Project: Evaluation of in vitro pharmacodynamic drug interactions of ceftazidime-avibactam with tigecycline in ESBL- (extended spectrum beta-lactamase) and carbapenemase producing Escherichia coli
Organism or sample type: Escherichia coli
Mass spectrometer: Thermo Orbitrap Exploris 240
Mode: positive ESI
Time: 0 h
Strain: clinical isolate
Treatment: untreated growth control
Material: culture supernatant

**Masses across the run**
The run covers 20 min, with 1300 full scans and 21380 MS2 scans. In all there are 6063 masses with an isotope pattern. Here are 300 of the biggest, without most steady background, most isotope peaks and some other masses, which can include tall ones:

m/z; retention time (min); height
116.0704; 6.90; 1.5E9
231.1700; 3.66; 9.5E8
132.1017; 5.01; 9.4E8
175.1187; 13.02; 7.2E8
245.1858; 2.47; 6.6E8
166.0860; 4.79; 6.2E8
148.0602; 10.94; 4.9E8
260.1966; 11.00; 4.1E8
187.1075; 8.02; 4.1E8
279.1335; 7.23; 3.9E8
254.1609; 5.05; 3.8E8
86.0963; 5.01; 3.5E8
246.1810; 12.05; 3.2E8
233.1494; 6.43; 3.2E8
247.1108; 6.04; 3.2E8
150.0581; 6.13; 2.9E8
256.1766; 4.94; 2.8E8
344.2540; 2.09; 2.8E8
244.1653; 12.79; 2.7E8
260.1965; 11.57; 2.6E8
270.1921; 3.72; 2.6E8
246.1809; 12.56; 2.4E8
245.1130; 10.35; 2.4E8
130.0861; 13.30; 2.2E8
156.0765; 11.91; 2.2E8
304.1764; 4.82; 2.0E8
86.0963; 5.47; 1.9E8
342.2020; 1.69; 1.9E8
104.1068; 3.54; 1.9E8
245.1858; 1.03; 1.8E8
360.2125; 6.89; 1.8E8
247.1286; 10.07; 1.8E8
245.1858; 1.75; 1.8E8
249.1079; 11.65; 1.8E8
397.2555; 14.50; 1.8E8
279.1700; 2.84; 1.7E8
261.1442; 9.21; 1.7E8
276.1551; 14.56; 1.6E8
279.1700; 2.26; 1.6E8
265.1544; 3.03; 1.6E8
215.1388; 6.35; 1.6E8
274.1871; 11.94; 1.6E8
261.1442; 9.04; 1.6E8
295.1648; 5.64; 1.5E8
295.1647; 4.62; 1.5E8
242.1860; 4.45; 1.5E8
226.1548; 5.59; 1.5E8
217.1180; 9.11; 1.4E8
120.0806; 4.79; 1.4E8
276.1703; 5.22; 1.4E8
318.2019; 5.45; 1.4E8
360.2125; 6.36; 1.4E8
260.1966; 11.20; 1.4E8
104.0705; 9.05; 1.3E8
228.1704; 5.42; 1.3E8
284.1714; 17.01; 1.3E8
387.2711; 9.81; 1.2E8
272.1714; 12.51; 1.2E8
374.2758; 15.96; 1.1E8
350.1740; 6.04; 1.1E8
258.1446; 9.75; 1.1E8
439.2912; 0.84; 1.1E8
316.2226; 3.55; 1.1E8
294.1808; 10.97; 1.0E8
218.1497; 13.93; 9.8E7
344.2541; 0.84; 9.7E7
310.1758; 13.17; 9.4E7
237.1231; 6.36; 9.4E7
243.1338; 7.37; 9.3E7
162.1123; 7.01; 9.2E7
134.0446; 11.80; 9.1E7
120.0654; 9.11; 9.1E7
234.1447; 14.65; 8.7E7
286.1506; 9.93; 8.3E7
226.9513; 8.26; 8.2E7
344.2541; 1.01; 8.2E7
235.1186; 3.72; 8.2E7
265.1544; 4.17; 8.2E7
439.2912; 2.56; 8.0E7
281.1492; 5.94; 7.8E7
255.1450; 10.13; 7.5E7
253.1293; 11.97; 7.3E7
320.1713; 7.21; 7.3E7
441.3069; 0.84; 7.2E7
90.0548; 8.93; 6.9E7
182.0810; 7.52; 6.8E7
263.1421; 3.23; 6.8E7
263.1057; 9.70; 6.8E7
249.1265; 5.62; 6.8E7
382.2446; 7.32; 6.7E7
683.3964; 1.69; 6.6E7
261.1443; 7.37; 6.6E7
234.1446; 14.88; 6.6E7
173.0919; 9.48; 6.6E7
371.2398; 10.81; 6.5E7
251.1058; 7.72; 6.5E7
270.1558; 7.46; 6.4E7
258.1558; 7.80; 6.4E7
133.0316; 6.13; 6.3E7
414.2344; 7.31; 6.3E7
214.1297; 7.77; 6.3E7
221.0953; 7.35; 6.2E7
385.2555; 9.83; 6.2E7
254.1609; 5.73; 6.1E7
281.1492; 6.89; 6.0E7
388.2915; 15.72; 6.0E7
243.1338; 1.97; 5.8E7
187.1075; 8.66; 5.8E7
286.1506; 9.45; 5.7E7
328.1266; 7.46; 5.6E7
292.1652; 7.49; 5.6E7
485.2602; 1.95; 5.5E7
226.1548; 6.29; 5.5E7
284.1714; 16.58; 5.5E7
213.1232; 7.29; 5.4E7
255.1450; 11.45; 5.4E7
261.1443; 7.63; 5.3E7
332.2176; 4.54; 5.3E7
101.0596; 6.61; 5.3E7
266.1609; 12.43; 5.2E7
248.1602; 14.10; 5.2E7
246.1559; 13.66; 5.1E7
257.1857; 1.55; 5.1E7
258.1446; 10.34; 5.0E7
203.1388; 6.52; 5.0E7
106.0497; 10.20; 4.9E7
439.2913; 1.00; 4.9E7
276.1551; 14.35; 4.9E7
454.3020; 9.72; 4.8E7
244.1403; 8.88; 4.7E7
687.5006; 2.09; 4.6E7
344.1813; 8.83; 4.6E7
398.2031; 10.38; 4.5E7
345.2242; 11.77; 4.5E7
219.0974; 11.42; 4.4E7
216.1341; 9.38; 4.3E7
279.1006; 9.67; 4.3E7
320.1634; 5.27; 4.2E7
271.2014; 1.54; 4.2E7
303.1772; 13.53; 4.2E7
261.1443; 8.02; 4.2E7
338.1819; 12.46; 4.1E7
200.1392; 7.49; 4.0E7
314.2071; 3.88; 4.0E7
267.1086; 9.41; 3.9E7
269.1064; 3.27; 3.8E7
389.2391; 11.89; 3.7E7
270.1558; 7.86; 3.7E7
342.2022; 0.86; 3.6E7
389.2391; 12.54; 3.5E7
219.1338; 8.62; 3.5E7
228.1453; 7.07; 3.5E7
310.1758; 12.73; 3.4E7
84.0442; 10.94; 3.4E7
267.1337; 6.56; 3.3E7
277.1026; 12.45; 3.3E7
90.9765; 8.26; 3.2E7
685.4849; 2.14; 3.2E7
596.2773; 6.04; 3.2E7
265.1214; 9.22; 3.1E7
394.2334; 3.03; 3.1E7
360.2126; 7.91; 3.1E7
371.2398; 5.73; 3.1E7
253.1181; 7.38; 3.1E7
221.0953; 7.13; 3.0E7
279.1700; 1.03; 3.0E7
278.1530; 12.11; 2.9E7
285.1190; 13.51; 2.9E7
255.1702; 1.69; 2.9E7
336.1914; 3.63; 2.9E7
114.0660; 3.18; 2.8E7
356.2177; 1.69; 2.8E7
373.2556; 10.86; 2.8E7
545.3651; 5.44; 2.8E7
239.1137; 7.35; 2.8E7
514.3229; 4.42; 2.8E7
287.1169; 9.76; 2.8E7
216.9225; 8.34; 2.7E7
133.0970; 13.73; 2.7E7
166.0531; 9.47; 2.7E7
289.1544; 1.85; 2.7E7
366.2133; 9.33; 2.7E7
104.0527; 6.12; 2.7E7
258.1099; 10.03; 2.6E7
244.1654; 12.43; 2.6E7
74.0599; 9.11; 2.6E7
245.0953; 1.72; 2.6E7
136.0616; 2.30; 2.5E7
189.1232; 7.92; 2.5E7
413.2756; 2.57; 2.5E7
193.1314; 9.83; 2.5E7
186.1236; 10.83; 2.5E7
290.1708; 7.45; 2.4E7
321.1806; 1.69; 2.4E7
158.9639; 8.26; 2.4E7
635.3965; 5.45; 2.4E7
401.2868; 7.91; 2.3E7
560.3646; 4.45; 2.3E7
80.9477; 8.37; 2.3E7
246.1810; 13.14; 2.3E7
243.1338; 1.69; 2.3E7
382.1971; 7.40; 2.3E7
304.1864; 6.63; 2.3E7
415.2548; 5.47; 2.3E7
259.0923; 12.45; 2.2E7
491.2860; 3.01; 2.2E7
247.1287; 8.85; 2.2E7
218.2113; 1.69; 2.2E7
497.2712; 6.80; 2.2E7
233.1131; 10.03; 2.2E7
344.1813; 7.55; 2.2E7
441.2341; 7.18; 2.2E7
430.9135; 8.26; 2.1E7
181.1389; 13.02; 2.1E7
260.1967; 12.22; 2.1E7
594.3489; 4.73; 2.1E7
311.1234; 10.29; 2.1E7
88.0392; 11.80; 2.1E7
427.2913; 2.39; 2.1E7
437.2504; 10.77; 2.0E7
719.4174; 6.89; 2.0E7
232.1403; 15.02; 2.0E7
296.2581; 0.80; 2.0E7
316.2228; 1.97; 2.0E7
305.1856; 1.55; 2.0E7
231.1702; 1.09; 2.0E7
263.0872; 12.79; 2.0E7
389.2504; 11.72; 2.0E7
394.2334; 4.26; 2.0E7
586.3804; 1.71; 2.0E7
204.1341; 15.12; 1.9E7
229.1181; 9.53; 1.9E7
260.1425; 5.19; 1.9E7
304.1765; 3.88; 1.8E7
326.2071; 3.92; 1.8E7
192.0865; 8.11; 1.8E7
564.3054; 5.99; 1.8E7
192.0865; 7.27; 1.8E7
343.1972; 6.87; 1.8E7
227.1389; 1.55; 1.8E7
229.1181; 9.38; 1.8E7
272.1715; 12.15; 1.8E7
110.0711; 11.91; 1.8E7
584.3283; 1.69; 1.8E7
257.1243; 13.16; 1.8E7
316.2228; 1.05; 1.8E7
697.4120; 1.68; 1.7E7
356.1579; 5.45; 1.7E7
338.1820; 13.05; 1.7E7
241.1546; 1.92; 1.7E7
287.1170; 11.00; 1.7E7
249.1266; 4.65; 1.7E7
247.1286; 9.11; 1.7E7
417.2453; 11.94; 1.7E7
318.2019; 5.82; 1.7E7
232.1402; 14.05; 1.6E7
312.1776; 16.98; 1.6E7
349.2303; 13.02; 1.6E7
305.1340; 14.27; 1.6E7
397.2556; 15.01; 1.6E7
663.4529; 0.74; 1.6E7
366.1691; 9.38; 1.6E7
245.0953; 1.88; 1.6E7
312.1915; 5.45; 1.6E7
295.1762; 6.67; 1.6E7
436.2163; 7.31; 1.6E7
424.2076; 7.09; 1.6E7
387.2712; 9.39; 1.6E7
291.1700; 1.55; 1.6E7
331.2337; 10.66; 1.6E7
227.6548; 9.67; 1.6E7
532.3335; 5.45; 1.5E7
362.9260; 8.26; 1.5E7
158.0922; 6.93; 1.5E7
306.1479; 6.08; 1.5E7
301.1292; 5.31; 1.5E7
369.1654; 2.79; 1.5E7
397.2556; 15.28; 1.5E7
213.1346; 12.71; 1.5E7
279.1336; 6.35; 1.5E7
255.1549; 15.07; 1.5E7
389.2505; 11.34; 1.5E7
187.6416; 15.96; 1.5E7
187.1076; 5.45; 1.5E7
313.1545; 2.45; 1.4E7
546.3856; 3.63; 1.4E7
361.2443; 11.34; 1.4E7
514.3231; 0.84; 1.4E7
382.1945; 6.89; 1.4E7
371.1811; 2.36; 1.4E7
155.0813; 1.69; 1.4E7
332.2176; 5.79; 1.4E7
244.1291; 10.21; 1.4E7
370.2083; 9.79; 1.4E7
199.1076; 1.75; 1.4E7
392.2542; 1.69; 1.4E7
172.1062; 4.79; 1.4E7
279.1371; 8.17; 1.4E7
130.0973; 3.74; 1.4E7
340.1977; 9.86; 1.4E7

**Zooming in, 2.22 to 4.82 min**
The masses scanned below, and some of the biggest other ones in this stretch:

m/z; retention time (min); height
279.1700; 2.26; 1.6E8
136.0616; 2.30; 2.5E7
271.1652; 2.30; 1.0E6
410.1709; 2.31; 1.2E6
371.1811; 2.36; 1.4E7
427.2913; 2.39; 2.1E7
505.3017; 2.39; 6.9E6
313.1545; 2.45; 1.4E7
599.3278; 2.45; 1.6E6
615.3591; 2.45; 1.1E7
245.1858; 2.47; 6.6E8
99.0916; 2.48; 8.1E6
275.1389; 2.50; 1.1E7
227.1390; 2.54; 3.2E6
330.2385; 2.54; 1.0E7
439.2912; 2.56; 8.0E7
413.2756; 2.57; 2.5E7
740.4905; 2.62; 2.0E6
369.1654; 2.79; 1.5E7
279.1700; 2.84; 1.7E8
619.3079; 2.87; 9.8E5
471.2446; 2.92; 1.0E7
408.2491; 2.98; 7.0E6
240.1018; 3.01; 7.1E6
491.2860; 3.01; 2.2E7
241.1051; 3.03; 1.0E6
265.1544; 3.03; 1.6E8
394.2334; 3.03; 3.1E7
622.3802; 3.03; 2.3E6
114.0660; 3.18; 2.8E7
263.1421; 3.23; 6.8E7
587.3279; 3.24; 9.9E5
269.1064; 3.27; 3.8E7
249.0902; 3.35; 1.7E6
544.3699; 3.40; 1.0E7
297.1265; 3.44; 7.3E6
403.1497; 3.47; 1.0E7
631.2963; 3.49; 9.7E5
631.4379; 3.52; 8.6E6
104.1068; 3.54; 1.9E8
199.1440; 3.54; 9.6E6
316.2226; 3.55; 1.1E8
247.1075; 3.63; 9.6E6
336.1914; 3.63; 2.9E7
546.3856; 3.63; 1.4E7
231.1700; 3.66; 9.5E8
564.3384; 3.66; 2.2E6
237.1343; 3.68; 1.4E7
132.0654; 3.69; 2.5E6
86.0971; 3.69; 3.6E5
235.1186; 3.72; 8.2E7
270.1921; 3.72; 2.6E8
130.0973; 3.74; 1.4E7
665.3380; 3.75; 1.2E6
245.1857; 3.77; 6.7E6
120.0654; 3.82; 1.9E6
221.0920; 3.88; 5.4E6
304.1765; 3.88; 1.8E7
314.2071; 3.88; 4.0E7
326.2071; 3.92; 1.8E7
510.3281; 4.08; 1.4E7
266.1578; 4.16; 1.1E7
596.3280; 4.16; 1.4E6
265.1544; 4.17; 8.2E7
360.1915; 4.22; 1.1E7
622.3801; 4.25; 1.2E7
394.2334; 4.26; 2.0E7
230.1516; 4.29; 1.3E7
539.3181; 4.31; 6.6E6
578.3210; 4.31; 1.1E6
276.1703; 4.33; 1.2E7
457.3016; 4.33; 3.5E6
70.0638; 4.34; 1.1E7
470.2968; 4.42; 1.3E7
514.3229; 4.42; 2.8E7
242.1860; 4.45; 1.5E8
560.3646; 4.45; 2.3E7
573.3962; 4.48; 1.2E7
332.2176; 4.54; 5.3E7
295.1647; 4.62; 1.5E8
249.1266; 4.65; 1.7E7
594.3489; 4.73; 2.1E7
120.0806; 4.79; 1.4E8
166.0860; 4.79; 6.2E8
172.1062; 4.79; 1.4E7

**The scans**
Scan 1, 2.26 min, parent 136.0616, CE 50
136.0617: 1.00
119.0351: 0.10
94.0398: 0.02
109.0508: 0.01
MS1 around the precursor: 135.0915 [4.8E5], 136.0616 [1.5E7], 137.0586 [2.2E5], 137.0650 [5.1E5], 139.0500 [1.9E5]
Ion formula C5H6N5+; adduct and structure open.
Peak assignments: m/z 94.0398 C4H4N3+ loss of CH2N2 | m/z 109.0508 C4H5N4+ loss of HCN | m/z 119.0351 C5H3N4+ loss of NH3 | m/z 136.0617 C5H6N5+ (precursor)

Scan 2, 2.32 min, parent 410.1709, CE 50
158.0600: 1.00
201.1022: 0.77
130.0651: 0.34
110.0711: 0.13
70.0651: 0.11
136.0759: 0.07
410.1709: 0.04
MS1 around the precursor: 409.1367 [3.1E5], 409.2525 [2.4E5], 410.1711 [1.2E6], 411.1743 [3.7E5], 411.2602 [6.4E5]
C22H24N3O5+; most likely C22H23N3O5 as [M+H]+. No structure assigned.
Peak assignments: m/z 70.0651 C4H8N+ | m/z 110.0711 C5H8N3+ | m/z 130.0651 C9H8N+ | m/z 136.0759 C8H10NO+ | m/z 158.0600 C10H8NO+ | m/z 201.1022 C12H13N2O+ | m/z 410.1709 C22H24N3O5+ (precursor)

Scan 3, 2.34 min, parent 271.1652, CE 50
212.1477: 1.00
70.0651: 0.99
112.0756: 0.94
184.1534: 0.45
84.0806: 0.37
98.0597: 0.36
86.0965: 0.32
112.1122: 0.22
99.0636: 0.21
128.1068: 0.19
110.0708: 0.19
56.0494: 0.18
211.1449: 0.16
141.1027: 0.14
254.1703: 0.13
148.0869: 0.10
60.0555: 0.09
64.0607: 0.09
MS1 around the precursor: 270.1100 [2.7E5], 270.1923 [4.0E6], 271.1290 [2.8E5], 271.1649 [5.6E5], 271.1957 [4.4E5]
C13H23N2O4+; most likely C13H22N2O4 as [M+H]+. No structure assigned. The spectrum may be mixed.
Peak assignments: m/z 56.0494 C3H6N+ | m/z 70.0651 C4H8N+ | m/z 84.0806 C5H10N+ loss of C8H13NO4 | m/z 86.0965 C5H12N+ loss of C8H11NO4 | m/z 98.0597 C5H8NO+ loss of C8H15NO3 | m/z 112.0756 C6H10NO+ loss of C7H13NO3 | m/z 112.1122 C7H14N+ loss of C6H9NO4 | m/z 128.1068 C7H14NO+ loss of C6H9NO3 | m/z 141.1027 C7H13N2O+ loss of C6H10O3 | m/z 211.1449 C11H19N2O2+ loss of C2H4O2

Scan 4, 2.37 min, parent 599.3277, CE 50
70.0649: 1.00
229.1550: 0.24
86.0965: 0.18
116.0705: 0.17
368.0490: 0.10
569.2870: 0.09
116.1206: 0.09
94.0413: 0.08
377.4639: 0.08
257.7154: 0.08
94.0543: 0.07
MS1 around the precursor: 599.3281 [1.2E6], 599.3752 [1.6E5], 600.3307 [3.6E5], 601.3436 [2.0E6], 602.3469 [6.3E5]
By mass alone: 116.0705 C5H10NO2+, 86.0965 C5H12N+, 70.0649 C4H8N+. Often a marker: 86.0965 (leucine or isoleucine immonium), 70.0649 (proline immonium); isomers are possible.

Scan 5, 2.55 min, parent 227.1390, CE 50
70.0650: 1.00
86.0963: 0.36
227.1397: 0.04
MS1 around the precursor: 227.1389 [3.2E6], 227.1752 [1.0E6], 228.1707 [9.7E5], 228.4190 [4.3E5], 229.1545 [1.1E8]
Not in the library, but it fragments like Pro-ile (CCC(C)C(NC(=O)C1CCCN1)C(=O)O) offset by -2.0157 = -H2. Likely C11H18N2O3, observed as [M+H]+. The scaffold is a hypothesis.
Peak assignments: m/z 70.0650 C4H8N+ loss of C7H11NO3 | m/z 86.0963 C5H12N+ loss of C6H7NO3 | m/z 227.1397 C11H19N2O3+ (precursor)

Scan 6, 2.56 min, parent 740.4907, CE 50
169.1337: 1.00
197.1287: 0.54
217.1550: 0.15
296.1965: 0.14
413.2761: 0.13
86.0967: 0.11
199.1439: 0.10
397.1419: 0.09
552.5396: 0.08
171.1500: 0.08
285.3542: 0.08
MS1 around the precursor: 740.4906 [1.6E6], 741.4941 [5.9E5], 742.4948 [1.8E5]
By mass alone: 169.1337 C9H17N2O+, 86.0967 C5H12N+.

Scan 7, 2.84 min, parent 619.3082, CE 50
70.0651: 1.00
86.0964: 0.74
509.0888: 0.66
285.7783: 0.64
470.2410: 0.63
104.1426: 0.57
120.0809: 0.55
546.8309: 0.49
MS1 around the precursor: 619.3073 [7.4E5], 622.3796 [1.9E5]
Best ion formula, uncertain: C29H43N6O9+. This spectrum alone may not be enough to confirm it.
Peak assignments: m/z 70.0651 C4H8N+ | m/z 86.0964 C5H12N+ | m/z 120.0809 C8H10N+

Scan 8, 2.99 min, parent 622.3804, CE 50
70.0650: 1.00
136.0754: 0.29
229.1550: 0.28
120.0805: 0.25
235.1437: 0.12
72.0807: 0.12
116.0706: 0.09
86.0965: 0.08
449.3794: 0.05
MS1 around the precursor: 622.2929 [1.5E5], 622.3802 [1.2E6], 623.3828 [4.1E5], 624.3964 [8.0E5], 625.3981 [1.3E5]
Formula only (level 4): C31H51N5O8, [M+H]+.
Peak assignments: m/z 70.0650 C4H8N+ | m/z 72.0807 C4H10N+ | m/z 86.0965 C5H12N+ | m/z 116.0706 C5H10NO2+ | m/z 120.0805 C8H10N+ | m/z 136.0754 C8H10NO+ | m/z 229.1550 C11H21N2O3+ | m/z 235.1437 C13H19N2O2+

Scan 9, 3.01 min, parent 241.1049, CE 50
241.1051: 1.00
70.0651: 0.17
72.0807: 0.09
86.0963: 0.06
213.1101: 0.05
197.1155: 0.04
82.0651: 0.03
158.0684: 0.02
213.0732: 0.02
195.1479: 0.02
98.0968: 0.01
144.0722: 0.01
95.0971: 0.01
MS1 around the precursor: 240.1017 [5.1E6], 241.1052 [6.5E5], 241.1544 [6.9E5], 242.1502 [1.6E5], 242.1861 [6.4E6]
Ion formula C15H14NO2+; adduct and structure open. What was isolated is the M+1 isotope of that ion. The spectrum may be mixed.

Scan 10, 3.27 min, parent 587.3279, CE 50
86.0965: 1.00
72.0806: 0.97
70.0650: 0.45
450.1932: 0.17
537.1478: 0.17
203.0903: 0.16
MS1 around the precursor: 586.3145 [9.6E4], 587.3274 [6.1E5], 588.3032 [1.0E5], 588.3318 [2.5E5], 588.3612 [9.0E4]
By mass alone: 86.0965 C5H12N+, 72.0806 C4H10N+, 70.0650 C4H8N+. Often a marker: 86.0965 (leucine or isoleucine immonium), 70.0650 (proline immonium); isomers are possible.

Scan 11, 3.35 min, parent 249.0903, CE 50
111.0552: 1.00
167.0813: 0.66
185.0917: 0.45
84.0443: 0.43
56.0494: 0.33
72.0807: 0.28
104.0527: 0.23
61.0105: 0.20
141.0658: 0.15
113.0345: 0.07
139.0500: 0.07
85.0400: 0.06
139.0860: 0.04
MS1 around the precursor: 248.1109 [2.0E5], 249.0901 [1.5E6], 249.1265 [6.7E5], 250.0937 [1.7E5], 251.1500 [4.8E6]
Best ion formula, uncertain: C9H17N2O4S+.
Peak assignments: m/z 56.0494 C3H6N+ loss of C6H11NO4S | m/z 61.0105 C2H5S+ loss of C7H12N2O4 | m/z 72.0807 C4H10N+ loss of C5H7NO4S | m/z 84.0443 C4H6NO+ loss of C5H11NO3S | m/z 85.0400 C3H5N2O+ loss of C6H12O3S | m/z 104.0527 C4H10NS+ loss of C5H7NO4 | m/z 111.0552 C5H7N2O+ loss of C4H10O3S | m/z 113.0345 C4H5N2O2+ loss of C5H12O2S | m/z 139.0500 C6H7N2O2+ | m/z 139.0860 C7H11N2O+ loss of C2H6O3S | m/z 141.0658 C6H9N2O2+ loss of C3H8O2S | m/z 167.0813 C8H11N2O2+ | m/z 185.0917 C8H13N2O3+ loss of CH4OS

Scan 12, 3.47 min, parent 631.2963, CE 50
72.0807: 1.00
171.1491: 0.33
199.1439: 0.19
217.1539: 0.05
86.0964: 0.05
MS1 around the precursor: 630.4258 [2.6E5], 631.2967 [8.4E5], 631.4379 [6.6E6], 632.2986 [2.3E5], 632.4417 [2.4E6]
Ranked ion formulas (unconfirmed): C31H43N4O10+, score 0.20. By mass alone: 171.1491 C9H19N2O+, 72.0807 C4H10N+. The spectrum may be mixed.

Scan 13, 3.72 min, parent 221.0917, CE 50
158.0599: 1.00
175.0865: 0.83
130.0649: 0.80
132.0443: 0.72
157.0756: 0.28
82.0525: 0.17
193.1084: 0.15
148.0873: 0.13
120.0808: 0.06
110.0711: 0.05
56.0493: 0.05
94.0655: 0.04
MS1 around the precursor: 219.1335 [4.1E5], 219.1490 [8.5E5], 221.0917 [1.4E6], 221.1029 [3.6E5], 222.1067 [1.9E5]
[M+H]+ of C11H12N2O3; best candidate, uncertain: Oxindolylalanine, NC(CC1C(=O)Nc2ccccc21)C(=O)O.
Candidates for C11H12N2O3 [M+H]+, with the chance of each: Oxindolylalanine, NC(CC1C(=O)Nc2ccccc21)C(=O)O 0.58 | O=C(O)C1CC2c3ccccc3NOC2N1 0.06 | O=C(O)C1CC2(O)c3ccccc3NC2N1 0.05 | other 0.31
Peak assignments: m/z 56.0493 C3H6N+ loss of C8H7NO3 | m/z 94.0655 C6H8N+ loss of C5H5NO3 | m/z 120.0808 C8H10N+ loss of C3H3NO3 | m/z 130.0649 C9H8N+ loss of C2H5NO3 | m/z 132.0443 C8H6NO+ loss of C3H7NO2 | m/z 148.0873 C10H12O+• | m/z 157.0756 C10H9N2+ loss of CH2O2 + H2O | m/z 158.0599 C10H8NO+ loss of CH5NO2 | m/z 175.0865 C10H11N2O+ loss of CH2O2

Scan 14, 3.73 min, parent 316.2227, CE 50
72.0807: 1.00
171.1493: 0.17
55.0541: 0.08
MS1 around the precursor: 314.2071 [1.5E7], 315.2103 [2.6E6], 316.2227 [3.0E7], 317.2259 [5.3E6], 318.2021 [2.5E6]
Likely CC(C)C(N)C(=O)NC(C(=O)NC(C(=O)O)C(C)C)C(C)C or a close isomer (C15H29N3O4, [M+H]+). Class: Polypeptides.
Peak assignments: m/z 55.0541 C4H7+ | m/z 72.0807 C4H10N+ | m/z 171.1493 C9H19N2O+ loss of C6H11NO3

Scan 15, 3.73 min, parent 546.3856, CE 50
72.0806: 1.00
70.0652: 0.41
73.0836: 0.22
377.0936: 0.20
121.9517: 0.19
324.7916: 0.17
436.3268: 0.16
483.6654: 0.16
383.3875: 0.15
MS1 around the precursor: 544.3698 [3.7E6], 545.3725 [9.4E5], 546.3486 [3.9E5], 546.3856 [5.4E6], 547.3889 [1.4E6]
By mass alone: 72.0806 C4H10N+, 70.0652 C4H8N+. Often a marker: 70.0652 (proline immonium); isomers are possible.

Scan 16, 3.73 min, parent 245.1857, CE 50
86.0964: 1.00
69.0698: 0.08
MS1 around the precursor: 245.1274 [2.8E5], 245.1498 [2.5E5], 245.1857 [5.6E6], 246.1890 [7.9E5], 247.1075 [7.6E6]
[M+H]+ of C12H24N2O3; a weak lead is H-Leu-Ile-OH, CCC(C)C(NC(=O)C(N)CC(C)C)C(=O)O or something close to it.
Peak assignments: m/z 69.0698 C5H9+ loss of C7H16N2O3 | m/z 86.0964 C5H12N+ loss of C7H13NO3

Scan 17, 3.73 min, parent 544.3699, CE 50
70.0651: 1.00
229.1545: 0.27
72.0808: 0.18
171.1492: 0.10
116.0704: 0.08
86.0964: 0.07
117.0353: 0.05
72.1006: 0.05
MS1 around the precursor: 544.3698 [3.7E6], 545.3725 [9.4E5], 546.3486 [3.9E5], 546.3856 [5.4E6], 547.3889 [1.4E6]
Ranked ion formulas (unconfirmed): C26H50N5O7+, score 0.28. By mass alone: 171.1492 C9H19N2O+, 116.0704 C5H10NO2+, 86.0964 C5H12N+, 72.0808 C4H10N+, 70.0651 C4H8N+. Often a marker: 70.0651 (proline immonium); isomers are possible.

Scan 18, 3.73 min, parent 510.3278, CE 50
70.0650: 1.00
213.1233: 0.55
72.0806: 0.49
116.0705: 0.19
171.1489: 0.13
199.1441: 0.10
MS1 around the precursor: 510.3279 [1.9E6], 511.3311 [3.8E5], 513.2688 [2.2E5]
[M+H]+ of C25H43N5O6; a weak lead is CC(C)C(N)C(=O)NC(C(=O)NC(C(=O)N1CCCC1C(=O)N1CCCC1C(=O)O)C(C)C)C(C)C or something close to it.
Candidates for C25H43N5O6 [M+H]+, with the chance of each: CC(C)C(N)C(=O)NC(C(=O)NC(C(=O)N1CCCC1C(=O)N1CCCC1C(=O)O)C(C)C)C(C)C 0.47 | other 0.53
Peak assignments: m/z 70.0650 C4H8N+ | m/z 72.0806 C4H10N+ | m/z 116.0705 C5H10NO2+ | m/z 171.1489 C9H19N2O+ | m/z 199.1441 C10H19N2O2+ | m/z 213.1233 C10H17N2O3+

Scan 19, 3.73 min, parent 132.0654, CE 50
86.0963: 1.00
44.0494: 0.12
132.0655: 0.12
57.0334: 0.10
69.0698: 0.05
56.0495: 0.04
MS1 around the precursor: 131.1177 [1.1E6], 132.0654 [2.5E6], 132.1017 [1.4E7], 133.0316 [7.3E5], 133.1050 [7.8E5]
Ion formula C5H10NO3+; adduct and structure open. Much of the strong signal is not assigned to this ion. The spectrum may be mixed.

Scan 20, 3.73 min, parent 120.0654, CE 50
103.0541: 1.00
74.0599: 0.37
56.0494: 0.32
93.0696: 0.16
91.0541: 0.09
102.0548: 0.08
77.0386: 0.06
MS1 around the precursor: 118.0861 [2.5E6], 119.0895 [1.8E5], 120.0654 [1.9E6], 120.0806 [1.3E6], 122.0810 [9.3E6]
Ion formula C4H10NO3+; adduct and structure open.

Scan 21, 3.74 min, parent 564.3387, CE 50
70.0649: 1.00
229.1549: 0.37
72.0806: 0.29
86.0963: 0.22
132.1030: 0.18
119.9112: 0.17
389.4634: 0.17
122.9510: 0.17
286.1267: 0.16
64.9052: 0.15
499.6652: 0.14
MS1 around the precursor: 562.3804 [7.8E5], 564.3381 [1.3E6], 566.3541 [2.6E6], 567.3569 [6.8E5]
By mass alone: 86.0963 C5H12N+, 72.0806 C4H10N+, 70.0649 C4H8N+. Often a marker: 86.0963 (leucine or isoleucine immonium), 70.0649 (proline immonium); isomers are possible.

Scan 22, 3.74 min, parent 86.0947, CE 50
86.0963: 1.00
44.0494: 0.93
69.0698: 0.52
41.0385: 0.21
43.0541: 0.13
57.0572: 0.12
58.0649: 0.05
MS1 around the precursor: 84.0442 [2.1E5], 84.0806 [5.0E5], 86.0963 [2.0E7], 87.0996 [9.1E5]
C5H12N+; most likely C5H11N as [M+H]+. No structure assigned.
Candidates for C5H11N [M+H]+, with the chance of each: Piperidine, C1CCNCC1 0.11 | other 0.89
Peak assignments: m/z 41.0385 C3H5+ loss of C2H7N | m/z 43.0541 C3H7+ loss of C2H5N | m/z 44.0494 C2H6N+ loss of C3H6 | m/z 58.0649 C3H8N+ loss of C2H4 | m/z 69.0698 C5H9+ loss of NH3 | m/z 86.0963 C5H12N+ (precursor)

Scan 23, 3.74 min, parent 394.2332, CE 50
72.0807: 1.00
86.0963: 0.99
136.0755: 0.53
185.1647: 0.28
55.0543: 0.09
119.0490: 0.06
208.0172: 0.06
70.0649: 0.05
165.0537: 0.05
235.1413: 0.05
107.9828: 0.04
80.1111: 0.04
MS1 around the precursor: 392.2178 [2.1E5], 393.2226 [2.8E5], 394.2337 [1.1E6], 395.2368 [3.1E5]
[M+H]+ of C20H31N3O5; a weak lead is Leu-Val-Tyr, CC(C)CC(N)C(=O)NC(C(=O)NC(Cc1ccc(O)cc1)C(=O)O)C(C)C or something close to it.
Candidates for C20H31N3O5 [M+H]+, with the chance of each: Leu-Val-Tyr, CC(C)CC(N)C(=O)NC(C(=O)NC(Cc1ccc(O)cc1)C(=O)O)C(C)C 0.41 | Ile-Val-Tyr, CCC(C)C(N)C(=O)NC(C(=O)NC(Cc1ccc(O)cc1)C(=O)O)C(C)C 0.12 | other 0.47
Peak assignments: m/z 55.0543 C4H7+ | m/z 70.0649 C4H8N+ | m/z 72.0807 C4H10N+ | m/z 86.0963 C5H12N+ | m/z 119.0490 C8H7O+ | m/z 136.0755 C8H10NO+ | m/z 165.0537 C9H9O3+ | m/z 185.1647 C10H21N2O+

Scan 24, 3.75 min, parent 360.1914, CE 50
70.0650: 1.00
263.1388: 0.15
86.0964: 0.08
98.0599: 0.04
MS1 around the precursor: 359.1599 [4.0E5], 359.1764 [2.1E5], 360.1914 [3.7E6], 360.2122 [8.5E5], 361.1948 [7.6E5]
Likely Pro-Pro-Phe, O=C(O)C(Cc1ccccc1)NC(=O)C1CCCN1C(=O)C1CCCN1 or a close isomer (C19H25N3O4, [M+H]+).
Peak assignments: m/z 70.0650 C4H8N+ | m/z 86.0964 C5H12N+ | m/z 98.0599 C5H8NO+ | m/z 263.1388 C14H19N2O3+ loss of C5H7NO

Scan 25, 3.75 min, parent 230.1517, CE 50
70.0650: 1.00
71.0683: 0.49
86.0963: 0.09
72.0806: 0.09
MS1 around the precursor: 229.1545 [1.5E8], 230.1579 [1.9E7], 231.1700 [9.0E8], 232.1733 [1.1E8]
By mass alone: 86.0963 C5H12N+, 72.0806 C4H10N+, 70.0650 C4H8N+. Often a marker: 70.0650 (proline immonium); isomers are possible. The spectrum may be mixed.

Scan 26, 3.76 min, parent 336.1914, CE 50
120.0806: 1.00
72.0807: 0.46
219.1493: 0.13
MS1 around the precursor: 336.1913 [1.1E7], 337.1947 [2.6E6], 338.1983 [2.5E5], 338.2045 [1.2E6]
C17H26N3O4+; most likely C17H25N3O4 as [M+H]+. No structure assigned.
Peak assignments: m/z 72.0807 C4H10N+ | m/z 120.0806 C8H10N+ | m/z 219.1493 C13H19N2O+ loss of C4H7NO3

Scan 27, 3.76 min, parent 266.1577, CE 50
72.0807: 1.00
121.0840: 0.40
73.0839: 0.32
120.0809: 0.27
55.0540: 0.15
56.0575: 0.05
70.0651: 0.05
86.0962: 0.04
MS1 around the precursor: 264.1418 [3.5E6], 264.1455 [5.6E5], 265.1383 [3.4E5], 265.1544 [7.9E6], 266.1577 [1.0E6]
By mass alone: 120.0809 C8H10N+, 72.0807 C4H10N+, 55.0540 C4H7+. Often a marker: 120.0809 (phenylalanine immonium); isomers are possible.

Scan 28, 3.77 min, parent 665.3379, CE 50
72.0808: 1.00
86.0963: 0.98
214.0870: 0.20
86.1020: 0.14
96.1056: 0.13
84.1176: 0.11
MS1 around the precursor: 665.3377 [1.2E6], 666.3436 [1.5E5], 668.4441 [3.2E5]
Ranked ion formulas (unconfirmed): C39H48F3N2O2S+, score 0.36. By mass alone: 86.0963 C5H12N+, 72.0808 C4H10N+. Often a marker: 86.0963 (leucine or isoleucine immonium); isomers are possible.

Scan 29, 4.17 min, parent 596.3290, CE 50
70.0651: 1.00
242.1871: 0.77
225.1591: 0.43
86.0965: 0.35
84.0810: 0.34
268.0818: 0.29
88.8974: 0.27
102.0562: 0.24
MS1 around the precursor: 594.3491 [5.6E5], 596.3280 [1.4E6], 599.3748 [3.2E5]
By mass alone: 86.0965 C5H12N+, 84.0810 C5H10N+, 70.0651 C4H8N+. Often a marker: 86.0965 (leucine or isoleucine immonium), 84.0810 (lysine or pipecolate immonium), 70.0651 (proline immonium); isomers are possible.

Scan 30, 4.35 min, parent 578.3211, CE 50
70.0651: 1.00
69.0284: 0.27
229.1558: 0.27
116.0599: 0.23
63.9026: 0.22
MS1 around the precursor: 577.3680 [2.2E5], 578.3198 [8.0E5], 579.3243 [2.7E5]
Ranked ion formulas (unconfirmed): C29H50NNaO7P+, score 0.15. By mass alone: 70.0651 C4H8N+. Often a marker: 70.0651 (proline immonium); isomers are possible.

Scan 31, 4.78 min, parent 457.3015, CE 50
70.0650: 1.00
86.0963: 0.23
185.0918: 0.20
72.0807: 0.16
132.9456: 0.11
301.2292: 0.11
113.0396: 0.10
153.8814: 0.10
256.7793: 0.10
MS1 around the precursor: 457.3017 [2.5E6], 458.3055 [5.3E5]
Best ion formula, uncertain: C22H41N4O6+. A better scan would help confirm this.
Peak assignments: m/z 70.0650 C4H8N+ | m/z 72.0807 C4H10N+ | m/z 86.0963 C5H12N+ | m/z 185.0918 C8H13N2O3+

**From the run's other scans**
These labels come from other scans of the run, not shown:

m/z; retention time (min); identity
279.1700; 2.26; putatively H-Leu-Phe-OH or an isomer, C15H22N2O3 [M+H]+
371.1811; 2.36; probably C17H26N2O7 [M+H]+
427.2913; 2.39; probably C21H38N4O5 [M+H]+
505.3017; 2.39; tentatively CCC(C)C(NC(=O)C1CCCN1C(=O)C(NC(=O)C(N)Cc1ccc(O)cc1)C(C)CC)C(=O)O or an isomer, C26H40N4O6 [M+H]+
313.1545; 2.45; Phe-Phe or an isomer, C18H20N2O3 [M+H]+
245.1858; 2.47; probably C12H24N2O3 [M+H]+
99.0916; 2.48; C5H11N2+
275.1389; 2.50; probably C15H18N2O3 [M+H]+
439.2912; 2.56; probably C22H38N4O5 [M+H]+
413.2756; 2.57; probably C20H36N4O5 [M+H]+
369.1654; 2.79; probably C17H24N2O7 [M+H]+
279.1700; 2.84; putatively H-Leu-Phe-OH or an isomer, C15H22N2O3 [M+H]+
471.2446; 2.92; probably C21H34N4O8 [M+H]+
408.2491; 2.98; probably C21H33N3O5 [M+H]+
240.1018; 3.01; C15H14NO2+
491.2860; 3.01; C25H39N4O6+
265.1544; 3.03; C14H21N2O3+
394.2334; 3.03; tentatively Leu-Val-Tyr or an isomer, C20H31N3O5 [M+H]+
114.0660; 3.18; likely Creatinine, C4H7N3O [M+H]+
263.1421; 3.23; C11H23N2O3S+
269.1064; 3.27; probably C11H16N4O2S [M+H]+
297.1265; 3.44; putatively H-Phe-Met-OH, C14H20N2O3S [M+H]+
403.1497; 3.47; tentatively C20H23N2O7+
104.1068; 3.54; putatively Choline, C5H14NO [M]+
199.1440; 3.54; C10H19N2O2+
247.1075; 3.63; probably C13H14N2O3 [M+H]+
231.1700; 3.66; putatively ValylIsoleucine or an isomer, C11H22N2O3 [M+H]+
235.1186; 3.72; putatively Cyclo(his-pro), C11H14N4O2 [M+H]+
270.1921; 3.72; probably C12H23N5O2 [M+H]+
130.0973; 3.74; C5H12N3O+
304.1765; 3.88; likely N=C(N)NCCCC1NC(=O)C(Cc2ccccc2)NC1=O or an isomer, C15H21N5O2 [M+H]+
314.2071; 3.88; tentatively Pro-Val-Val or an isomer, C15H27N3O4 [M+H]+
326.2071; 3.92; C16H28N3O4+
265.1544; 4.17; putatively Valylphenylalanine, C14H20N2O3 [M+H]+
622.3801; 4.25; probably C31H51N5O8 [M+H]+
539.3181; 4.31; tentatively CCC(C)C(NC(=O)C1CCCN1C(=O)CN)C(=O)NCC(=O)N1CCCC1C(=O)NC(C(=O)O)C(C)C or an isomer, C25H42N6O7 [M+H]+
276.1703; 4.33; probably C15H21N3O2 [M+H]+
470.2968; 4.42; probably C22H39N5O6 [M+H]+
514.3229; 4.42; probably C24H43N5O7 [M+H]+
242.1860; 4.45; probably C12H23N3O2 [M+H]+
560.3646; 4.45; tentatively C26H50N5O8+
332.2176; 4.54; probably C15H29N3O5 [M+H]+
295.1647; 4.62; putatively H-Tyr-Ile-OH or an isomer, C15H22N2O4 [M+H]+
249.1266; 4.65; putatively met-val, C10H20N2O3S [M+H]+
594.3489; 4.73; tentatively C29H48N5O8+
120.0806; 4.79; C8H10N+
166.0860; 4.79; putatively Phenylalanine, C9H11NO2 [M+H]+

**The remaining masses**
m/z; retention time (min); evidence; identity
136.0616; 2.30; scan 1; C5H6N5+
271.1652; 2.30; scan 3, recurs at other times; probably C13H22N2O4 [M+H]+ (the spectrum may be mixed) (perhaps background, or a peak's tail)
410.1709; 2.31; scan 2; probably C22H23N3O5 [M+H]+
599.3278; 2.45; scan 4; unknown
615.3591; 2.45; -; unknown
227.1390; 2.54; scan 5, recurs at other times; probably C11H18N2O3 [M+H]+ (perhaps background, or a peak's tail)
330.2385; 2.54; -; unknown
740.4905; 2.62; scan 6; unknown
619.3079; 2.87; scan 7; tentatively C29H43N6O9+
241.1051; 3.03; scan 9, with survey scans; probably an isotope peak of 240.1018
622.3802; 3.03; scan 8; probably C31H51N5O8 [M+H]+
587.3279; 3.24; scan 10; unknown
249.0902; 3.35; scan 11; tentatively C9H17N2O4S+
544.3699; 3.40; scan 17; unknown
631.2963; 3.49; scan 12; unknown
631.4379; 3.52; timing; probably [2M+H]+ of the molecule that gives 316.2226 (likely CC(C)C(N)C(=O)NC(C(=O)NC(C(=O)O)C(C)C)C(C)C or an isomer)
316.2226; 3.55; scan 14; likely CC(C)C(N)C(=O)NC(C(=O)NC(C(=O)O)C(C)C)C(C)C or an isomer, C15H29N3O4 [M+H]+
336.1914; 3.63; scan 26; probably C17H25N3O4 [M+H]+
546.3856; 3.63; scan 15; unknown
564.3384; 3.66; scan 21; unknown
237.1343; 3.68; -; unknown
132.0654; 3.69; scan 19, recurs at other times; probably C5H10NO3+ (the spectrum may be mixed) (perhaps background, or a peak's tail)
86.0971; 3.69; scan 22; probably C5H11N [M+H]+
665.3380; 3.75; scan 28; unknown
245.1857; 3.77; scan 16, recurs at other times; tentatively H-Leu-Ile-OH or an isomer, C12H24N2O3 [M+H]+ (perhaps background, or a peak's tail)
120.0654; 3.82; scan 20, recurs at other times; probably C4H10NO3+ (perhaps background, or a peak's tail)
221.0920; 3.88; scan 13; tentatively Oxindolylalanine, C11H12N2O3 [M+H]+
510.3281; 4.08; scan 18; tentatively CC(C)C(N)C(=O)NC(C(=O)NC(C(=O)N1CCCC1C(=O)N1CCCC1C(=O)O)C(C)C)C(C)C or an isomer, C25H43N5O6 [M+H]+
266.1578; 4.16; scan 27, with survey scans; probably an isotope peak of 265.1544
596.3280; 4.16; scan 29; unknown
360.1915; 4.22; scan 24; likely Pro-Pro-Phe or an isomer, C19H25N3O4 [M+H]+
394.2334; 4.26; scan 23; tentatively Leu-Val-Tyr or an isomer, C20H31N3O5 [M+H]+
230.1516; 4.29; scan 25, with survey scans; probably an isotope peak of 229.1544
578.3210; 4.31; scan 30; unknown
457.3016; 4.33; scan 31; tentatively C22H41N4O6+
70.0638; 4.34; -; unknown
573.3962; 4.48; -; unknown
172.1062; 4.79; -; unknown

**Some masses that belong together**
- At 3.55 min, 2 masses probably come from one molecule, likely CC(C)C(N)C(=O)NC(C(=O)NC(C(=O)O)C(C)C)C(C)C or an isomer (C15H29N3O4): 316.2226 [M+H]+ and 631.4379 [2M+H]+.